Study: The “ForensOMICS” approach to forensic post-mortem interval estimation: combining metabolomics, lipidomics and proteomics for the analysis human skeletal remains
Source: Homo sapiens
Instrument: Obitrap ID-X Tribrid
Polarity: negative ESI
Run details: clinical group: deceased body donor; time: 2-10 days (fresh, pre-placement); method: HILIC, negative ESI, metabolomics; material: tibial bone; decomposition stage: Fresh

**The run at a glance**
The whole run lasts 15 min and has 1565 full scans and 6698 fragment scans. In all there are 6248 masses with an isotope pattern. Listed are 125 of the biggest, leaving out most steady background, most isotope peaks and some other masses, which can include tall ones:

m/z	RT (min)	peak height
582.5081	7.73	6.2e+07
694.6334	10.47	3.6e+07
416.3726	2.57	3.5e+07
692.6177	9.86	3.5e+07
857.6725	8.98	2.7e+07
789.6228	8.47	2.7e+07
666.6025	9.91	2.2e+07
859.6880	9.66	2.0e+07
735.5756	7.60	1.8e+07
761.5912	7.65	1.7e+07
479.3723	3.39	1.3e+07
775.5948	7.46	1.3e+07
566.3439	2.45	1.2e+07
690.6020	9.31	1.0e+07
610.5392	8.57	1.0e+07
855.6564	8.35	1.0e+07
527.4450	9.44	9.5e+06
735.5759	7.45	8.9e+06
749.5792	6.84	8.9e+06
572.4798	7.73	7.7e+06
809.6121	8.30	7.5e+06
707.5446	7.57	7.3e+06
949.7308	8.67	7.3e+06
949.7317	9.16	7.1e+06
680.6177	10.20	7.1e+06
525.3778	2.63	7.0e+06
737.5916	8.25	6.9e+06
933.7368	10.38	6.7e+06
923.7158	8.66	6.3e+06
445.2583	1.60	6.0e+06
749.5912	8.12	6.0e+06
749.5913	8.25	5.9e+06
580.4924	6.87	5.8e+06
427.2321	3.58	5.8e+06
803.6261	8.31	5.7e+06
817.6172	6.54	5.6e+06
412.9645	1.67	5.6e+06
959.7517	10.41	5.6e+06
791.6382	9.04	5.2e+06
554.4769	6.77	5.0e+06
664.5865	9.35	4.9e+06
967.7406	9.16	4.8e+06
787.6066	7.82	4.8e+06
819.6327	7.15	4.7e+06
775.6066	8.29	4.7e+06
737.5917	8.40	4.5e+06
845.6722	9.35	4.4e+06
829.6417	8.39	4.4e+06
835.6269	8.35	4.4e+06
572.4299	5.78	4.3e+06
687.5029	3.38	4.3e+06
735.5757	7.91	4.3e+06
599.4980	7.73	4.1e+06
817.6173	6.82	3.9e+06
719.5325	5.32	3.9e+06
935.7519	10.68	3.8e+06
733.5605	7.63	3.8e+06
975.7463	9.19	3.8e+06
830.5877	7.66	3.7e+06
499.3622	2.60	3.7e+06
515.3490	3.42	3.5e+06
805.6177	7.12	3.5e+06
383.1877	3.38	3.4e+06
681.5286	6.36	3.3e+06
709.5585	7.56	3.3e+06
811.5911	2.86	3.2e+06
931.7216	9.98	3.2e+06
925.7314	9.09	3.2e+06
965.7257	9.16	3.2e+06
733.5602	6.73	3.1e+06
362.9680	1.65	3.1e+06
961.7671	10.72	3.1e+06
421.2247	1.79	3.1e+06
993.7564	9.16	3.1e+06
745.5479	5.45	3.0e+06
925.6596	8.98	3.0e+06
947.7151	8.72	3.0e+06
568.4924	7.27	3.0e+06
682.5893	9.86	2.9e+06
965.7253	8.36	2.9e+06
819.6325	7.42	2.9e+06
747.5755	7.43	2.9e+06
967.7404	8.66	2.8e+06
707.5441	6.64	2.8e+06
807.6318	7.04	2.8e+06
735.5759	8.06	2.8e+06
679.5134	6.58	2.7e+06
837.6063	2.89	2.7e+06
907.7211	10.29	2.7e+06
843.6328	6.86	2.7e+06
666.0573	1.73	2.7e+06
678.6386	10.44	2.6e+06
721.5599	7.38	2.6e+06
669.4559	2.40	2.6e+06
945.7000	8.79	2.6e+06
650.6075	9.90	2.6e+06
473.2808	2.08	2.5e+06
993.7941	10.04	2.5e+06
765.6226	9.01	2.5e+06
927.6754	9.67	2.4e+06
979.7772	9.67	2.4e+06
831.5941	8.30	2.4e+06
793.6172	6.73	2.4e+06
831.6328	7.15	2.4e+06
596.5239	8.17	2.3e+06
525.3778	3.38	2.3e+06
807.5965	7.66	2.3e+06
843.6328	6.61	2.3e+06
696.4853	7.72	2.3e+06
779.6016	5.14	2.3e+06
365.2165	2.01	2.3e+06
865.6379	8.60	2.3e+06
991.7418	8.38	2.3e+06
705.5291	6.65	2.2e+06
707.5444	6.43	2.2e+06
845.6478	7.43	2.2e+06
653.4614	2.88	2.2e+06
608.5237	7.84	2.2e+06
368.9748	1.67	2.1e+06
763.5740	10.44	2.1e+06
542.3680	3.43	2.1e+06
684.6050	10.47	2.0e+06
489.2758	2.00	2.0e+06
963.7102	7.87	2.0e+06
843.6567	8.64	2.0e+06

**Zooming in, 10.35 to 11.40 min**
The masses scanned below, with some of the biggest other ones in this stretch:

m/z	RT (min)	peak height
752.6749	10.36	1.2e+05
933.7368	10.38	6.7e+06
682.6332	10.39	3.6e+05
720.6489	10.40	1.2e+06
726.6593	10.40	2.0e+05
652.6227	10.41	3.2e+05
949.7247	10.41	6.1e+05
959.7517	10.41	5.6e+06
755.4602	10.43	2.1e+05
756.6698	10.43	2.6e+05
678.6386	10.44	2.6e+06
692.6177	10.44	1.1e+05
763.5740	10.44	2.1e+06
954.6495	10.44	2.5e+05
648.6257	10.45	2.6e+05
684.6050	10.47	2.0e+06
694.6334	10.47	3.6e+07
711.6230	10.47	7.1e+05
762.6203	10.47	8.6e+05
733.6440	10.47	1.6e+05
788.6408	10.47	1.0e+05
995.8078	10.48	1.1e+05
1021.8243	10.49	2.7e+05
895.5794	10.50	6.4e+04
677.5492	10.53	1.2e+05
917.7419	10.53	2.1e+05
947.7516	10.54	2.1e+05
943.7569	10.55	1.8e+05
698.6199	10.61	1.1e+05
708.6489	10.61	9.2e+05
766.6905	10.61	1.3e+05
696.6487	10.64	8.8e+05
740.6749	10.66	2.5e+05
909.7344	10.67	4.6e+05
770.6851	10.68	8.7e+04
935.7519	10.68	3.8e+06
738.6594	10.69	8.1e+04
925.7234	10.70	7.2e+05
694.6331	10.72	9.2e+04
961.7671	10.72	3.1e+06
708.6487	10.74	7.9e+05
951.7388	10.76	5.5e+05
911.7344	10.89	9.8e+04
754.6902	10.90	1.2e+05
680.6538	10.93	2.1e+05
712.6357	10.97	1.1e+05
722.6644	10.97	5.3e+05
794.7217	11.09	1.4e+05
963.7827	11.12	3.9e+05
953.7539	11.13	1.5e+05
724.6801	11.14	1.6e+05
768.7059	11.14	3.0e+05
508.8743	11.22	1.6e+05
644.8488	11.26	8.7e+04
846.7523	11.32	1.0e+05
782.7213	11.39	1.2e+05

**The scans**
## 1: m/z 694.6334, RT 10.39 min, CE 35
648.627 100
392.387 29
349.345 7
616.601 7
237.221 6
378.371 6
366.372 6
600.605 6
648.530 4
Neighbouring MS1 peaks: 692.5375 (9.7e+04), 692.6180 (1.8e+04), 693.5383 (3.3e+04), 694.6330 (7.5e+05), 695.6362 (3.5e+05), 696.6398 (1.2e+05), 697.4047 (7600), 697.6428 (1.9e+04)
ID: Ion formula C43H84NO5-; adduct and structure open.
Peak formulas, by exact mass:
m/z 648.627 C42H82NO3- (loss of CH2O2)
m/z 616.601 C41H78NO2- (loss of C2H6O3)
m/z 600.605 C41H78NO- (loss of C2H6O4)
m/z 392.387 C26H50NO-
m/z 378.371 C25H48NO-
m/z 366.372 C24H48NO-
m/z 349.345 C24H45O-
m/z 237.221 C16H29O-

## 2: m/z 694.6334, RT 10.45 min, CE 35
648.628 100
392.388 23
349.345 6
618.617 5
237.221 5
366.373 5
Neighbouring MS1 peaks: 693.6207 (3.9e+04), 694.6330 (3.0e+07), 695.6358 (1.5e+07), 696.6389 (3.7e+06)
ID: Ion formula C43H84NO5-; adduct and structure open.
Peak formulas, by exact mass:
m/z 648.628 C42H82NO3- (loss of CH2O2)
m/z 618.617 C41H80NO2- (loss of C2H4O3)
m/z 392.388 C26H50NO-
m/z 366.373 C24H48NO-
m/z 349.345 C24H45O-
m/z 237.221 C16H29O-

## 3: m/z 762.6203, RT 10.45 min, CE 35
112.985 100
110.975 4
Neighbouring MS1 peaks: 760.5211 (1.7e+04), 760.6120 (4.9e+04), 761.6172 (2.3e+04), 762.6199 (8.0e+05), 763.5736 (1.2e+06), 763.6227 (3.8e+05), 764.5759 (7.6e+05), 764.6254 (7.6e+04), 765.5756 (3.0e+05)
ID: Appears at about the same time as scan 1, and the two masses fit one molecule, C42H83NO3, as [M+HCOO]- there and [M+HCOO+HCOONa]- here. That would make the ion C44H85NNaO7-.
Peak formulas, by exact mass:
m/z 112.985 C2H2NaO4-

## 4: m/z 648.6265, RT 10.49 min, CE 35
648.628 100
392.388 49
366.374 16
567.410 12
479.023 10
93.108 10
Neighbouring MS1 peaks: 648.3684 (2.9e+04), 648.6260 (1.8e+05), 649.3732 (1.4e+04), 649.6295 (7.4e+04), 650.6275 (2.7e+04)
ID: Elutes with scan 1, and together they fit one molecule, C42H83NO3, as [M+HCOO]- there and [M-H]- here. Likely the lipid Cer 42:1;O2 (C42H83NO3, [M-H]-). This scan alone may not settle the call.
Peak formulas, by exact mass:
m/z 648.628 precursor
m/z 392.388 C26H50NO-

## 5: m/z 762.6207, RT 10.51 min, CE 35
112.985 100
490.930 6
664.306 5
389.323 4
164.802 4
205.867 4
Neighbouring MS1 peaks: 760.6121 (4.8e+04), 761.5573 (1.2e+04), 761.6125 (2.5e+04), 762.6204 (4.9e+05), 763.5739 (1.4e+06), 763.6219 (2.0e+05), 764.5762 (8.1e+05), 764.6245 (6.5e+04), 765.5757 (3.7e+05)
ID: Comes out with scan 4, and the two masses fit one molecule, C42H83NO3, as [M-H]- there and [M+CF3COO]- here. Going by this scan only: Ion formula C44H85NNaO7-; adduct and structure open. This ion alone may not settle the call.
Peak formulas, by exact mass:
m/z 112.985 C2H2NaO4-

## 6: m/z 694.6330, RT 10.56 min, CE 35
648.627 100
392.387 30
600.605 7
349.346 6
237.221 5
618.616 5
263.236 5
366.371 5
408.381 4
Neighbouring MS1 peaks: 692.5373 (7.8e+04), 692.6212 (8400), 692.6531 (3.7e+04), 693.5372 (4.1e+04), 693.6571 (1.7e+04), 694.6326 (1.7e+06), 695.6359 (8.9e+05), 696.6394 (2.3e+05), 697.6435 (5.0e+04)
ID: Elutes with scan 4, and together they fit one molecule, C42H83NO3, as [M-H]- there and [M+HCOO]- here. The ion is then C43H84NO5-.
Peak formulas, by exact mass:
m/z 648.627 C42H82NO3- (loss of CH2O2)
m/z 618.616 C41H80NO2- (loss of C2H4O3)
m/z 600.605 C41H78NO- (loss of C2H6O4)
m/z 408.381 C26H50NO2-
m/z 392.387 C26H50NO-
m/z 366.371 C24H48NO-
m/z 349.346 C24H45O-
m/z 263.236 C18H31O-
m/z 237.221 C16H29O-

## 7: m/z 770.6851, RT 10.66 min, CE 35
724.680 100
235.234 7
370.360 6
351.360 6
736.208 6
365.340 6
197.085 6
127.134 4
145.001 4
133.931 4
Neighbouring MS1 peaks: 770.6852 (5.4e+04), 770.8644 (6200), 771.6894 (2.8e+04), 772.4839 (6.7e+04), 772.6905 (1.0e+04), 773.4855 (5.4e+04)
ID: Ion formula C46H92NO7-; adduct and structure open.
Peak formulas, by exact mass:
m/z 724.680 C45H90NO5- (loss of CH2O2)
m/z 365.340 C24H45O2-

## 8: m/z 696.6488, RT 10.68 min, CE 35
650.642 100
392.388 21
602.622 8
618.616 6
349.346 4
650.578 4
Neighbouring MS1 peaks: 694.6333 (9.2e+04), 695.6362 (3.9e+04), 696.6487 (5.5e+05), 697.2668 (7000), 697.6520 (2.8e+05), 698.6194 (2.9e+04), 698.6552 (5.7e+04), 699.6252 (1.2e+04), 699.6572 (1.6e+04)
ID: Tentative: Cer 42:0;O2 (C42H85NO3, [M+HCOO]-).
Peak formulas, by exact mass:
m/z 650.642 C42H84NO3- (loss of CH2O2)
m/z 618.616 C41H80NO2- (loss of C2H6O3)
m/z 392.388 C26H50NO-
m/z 349.346 C24H45O-

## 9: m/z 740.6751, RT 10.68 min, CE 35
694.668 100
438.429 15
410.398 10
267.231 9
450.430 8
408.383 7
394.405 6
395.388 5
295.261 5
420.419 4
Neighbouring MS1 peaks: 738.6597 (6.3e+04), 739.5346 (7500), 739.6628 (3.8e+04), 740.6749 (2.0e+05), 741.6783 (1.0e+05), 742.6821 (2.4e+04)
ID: Ion formula C45H90NO6-; adduct and structure open.
Peak formulas, by exact mass:
m/z 694.668 C44H88NO4- (loss of CH2O2)
m/z 450.430 C29H56NO2-
m/z 438.429 C28H56NO2-
m/z 420.419 C28H54NO-
m/z 410.398 C26H52NO2-
m/z 408.383 C26H50NO2-
m/z 395.388 C26H51O2-
m/z 267.231 C17H31O2-

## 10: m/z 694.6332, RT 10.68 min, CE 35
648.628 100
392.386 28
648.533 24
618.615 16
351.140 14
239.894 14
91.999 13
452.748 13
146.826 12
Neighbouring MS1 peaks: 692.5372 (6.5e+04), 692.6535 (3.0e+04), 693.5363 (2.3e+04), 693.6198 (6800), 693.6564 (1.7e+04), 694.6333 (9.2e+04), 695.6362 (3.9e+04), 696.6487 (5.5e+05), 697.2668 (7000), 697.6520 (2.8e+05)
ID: Ion formula C43H84NO5-; adduct and structure open.
Peak formulas, by exact mass:
m/z 648.628 C42H82NO3- (loss of CH2O2)
m/z 618.615 C41H80NO2- (loss of C2H4O3)
m/z 392.386 C26H50NO-
m/z 91.999 CH2NO4-

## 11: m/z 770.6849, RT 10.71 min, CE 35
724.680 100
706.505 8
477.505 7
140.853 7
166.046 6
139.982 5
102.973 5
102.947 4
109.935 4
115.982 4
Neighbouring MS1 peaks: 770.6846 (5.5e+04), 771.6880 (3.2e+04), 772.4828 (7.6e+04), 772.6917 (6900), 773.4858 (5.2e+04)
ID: Ion formula C46H92NO7-; adduct and structure open. Class: Sphingolipids.
Peak formulas, by exact mass:
m/z 724.680 C45H90NO5- (loss of CH2O2)

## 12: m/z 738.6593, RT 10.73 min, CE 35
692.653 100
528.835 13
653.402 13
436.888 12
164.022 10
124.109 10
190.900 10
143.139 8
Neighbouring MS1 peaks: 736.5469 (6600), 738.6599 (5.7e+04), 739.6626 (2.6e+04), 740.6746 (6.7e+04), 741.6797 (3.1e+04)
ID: Ion formula C45H88NO6-; adduct and structure open.
Peak formulas, by exact mass:
m/z 692.653 C44H86NO4- (loss of CH2O2)

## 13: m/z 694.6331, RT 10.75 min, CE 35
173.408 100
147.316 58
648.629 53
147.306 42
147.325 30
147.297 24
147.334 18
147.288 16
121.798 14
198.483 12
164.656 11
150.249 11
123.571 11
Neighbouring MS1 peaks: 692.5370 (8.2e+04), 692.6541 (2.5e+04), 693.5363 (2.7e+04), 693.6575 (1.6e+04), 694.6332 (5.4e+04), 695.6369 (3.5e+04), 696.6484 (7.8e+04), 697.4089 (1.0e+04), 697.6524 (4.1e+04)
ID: Ion formula probably C43H84NO5-. This scan alone may not settle the call. Much of the strong signal is not assigned to this ion.

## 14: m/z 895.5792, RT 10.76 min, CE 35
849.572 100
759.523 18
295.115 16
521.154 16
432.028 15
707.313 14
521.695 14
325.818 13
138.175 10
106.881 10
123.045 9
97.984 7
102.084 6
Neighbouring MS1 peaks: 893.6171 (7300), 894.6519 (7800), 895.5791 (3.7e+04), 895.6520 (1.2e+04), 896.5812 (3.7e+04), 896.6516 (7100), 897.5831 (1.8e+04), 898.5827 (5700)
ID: Neutral losses: CH2O2 to 849.572. No formula scored well. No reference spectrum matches.

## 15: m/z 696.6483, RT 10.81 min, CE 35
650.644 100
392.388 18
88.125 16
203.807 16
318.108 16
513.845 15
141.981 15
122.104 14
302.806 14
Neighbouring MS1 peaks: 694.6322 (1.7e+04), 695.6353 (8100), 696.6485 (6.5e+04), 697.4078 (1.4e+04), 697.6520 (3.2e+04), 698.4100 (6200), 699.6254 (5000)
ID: Ion formula C43H86NO5-; adduct and structure open.
Peak formulas, by exact mass:
m/z 650.644 C42H84NO3- (loss of CH2O2)
m/z 392.388 C26H50NO-

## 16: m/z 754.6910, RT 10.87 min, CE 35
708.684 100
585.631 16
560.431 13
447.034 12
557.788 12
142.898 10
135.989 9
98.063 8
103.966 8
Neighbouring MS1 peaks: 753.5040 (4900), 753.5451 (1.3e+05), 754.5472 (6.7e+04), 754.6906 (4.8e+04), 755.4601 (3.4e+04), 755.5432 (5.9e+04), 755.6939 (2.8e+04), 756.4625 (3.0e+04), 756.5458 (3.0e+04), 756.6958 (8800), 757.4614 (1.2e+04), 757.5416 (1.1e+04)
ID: Ion formula C46H92NO6-; adduct and structure open.
Peak formulas, by exact mass:
m/z 708.684 C45H90NO4- (loss of CH2O2)
m/z 585.631 C42H81-
m/z 135.989 C2H2NO6-

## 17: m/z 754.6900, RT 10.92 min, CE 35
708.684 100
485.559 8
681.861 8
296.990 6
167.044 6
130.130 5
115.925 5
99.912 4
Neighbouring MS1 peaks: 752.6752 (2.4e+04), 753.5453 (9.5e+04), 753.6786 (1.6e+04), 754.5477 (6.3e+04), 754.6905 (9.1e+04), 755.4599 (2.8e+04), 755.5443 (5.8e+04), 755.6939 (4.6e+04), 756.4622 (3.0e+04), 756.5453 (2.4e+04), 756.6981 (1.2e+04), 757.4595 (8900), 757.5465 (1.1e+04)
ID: Ion formula C46H92NO6-; adduct and structure open.
Peak formulas, by exact mass:
m/z 708.684 C45H90NO4- (loss of CH2O2)

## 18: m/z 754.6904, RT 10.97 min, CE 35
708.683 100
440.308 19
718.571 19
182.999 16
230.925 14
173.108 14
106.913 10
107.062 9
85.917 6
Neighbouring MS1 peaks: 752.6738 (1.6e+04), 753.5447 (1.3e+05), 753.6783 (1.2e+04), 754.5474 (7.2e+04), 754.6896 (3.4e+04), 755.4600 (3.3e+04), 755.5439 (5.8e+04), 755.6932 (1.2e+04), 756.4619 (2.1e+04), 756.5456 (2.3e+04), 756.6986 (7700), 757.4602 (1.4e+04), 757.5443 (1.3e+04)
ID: Ion formula C46H92NO6-; adduct and structure open.
Peak formulas, by exact mass:
m/z 708.683 C45H90NO4- (loss of CH2O2)

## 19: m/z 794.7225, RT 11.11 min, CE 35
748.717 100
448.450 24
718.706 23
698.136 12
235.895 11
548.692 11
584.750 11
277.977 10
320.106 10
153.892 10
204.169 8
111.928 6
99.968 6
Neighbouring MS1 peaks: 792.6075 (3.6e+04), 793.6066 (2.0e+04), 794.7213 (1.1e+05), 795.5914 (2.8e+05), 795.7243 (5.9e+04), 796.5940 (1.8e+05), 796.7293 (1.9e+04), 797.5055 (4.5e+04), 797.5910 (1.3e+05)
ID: Ion formula C49H96NO6-; adduct and structure open.
Peak formulas, by exact mass:
m/z 748.717 C48H94NO4- (loss of CH2O2)
m/z 718.706 C47H92NO3- (loss of C2H4O3)
m/z 448.450 C30H58NO-

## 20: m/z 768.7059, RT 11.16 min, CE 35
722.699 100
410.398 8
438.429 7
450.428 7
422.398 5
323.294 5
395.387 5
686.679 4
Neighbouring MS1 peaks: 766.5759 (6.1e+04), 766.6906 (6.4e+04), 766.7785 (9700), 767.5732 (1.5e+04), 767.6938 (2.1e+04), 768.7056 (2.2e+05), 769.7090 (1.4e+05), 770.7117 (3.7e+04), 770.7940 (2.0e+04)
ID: Ion formula C47H94NO6-; adduct and structure open.
Peak formulas, by exact mass:
m/z 722.699 C46H92NO4- (loss of CH2O2)
m/z 686.679 C46H88NO2-
m/z 450.428 C29H56NO2-
m/z 438.429 C28H56NO2-
m/z 422.398 C27H52NO2-
m/z 410.398 C26H52NO2-
m/z 395.387 C26H51O2-
m/z 323.294 C21H39O2-

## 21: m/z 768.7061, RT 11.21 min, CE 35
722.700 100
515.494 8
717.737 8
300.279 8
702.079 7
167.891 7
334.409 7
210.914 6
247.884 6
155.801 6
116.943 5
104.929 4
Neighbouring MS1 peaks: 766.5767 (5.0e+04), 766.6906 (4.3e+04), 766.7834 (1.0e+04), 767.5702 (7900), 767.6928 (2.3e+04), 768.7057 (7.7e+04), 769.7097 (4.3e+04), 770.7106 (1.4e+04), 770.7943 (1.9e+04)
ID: Ion formula C47H94NO6-; adduct and structure open.
Peak formulas, by exact mass:
m/z 722.700 C46H92NO4- (loss of CH2O2)

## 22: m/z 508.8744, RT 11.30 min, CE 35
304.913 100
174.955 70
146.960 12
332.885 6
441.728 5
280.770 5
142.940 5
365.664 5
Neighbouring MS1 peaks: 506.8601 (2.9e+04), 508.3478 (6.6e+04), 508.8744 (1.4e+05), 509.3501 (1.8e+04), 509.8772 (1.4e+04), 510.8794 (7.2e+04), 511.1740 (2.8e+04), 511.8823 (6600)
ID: Likely inorganic or metal-containing ion.

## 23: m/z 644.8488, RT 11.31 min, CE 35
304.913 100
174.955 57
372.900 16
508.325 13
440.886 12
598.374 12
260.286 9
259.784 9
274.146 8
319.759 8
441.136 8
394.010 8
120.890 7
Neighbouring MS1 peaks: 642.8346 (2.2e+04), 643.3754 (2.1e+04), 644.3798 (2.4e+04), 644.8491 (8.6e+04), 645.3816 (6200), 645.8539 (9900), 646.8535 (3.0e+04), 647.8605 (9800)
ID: Likely inorganic or metal-containing ion.

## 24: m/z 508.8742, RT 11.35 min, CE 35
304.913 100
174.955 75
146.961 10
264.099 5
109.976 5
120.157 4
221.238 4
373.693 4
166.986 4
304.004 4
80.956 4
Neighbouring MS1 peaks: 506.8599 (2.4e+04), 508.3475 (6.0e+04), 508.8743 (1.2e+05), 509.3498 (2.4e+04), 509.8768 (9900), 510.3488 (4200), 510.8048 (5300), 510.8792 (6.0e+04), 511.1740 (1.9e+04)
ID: Likely inorganic or metal-containing ion.

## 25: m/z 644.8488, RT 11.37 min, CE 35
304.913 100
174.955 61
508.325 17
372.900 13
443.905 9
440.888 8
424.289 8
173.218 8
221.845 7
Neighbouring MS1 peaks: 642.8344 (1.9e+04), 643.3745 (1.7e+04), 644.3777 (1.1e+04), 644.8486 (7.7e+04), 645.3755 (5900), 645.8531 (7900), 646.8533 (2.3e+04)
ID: Likely inorganic or metal-containing ion.

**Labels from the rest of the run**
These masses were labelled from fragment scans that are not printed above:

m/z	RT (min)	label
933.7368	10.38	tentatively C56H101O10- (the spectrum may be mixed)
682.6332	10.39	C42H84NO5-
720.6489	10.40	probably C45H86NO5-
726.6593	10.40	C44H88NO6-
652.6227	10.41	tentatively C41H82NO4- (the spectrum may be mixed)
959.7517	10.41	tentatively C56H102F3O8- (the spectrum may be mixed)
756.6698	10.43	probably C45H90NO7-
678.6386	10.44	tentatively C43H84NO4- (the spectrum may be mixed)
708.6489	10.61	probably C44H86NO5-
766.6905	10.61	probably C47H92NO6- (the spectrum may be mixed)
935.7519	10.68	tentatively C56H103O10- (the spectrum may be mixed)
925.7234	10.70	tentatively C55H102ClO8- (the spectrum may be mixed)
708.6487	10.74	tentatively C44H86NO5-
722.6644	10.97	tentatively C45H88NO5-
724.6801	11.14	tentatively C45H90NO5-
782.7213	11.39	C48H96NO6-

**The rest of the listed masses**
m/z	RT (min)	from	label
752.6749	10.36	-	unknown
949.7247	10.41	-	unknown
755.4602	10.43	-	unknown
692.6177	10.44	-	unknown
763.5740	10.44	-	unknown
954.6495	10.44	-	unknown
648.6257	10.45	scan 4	likely Cer 42:1;O2, C42H83NO3 [M-H]-
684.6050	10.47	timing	probably [M+Cl]- of the molecule that gives 648.6257 (likely Cer 42:1;O2)
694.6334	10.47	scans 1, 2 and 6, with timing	probably [M+HCOO]- of the molecule that gives 648.6257 (likely Cer 42:1;O2)
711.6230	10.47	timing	probably [M+NO3]- of the molecule that gives 648.6257 (likely Cer 42:1;O2)
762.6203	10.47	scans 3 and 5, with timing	probably C44H85NNaO7-, though it may just be [M+CF3COO]- of the molecule that gives 648.6257 (likely Cer 42:1;O2)
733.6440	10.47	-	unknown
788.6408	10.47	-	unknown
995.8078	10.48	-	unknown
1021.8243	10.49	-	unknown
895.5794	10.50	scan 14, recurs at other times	unknown (perhaps background, or a peak's tail)
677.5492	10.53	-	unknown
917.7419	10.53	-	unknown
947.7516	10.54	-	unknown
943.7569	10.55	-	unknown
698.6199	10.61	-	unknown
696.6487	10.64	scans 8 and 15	tentatively Cer 42:0;O2 or an isomer, C42H85NO3 [M+HCOO]-
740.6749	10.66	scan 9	C45H90NO6-
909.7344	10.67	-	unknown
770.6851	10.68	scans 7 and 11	C46H92NO7-
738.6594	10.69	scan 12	C45H88NO6-
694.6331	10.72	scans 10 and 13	C43H84NO5-
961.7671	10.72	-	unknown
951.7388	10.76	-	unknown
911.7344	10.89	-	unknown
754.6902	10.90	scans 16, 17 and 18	C46H92NO6-
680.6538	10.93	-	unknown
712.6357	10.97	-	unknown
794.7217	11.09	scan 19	C49H96NO6-
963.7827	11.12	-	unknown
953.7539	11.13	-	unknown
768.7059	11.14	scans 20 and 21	C47H94NO6-
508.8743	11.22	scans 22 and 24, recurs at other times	probably an inorganic or metal-containing ion (perhaps background, or a peak's tail)
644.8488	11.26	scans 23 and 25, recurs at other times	probably an inorganic or metal-containing ion (perhaps background, or a peak's tail)
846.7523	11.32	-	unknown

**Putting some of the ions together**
- At 10.45 min, 4 masses probably come from one molecule, likely Cer 42:1;O2 (C42H83NO3): 648.6257 [M-H]-, 694.6334 [M+HCOO]-, 684.6050 [M+Cl]- and 711.6230 [M+NO3]-.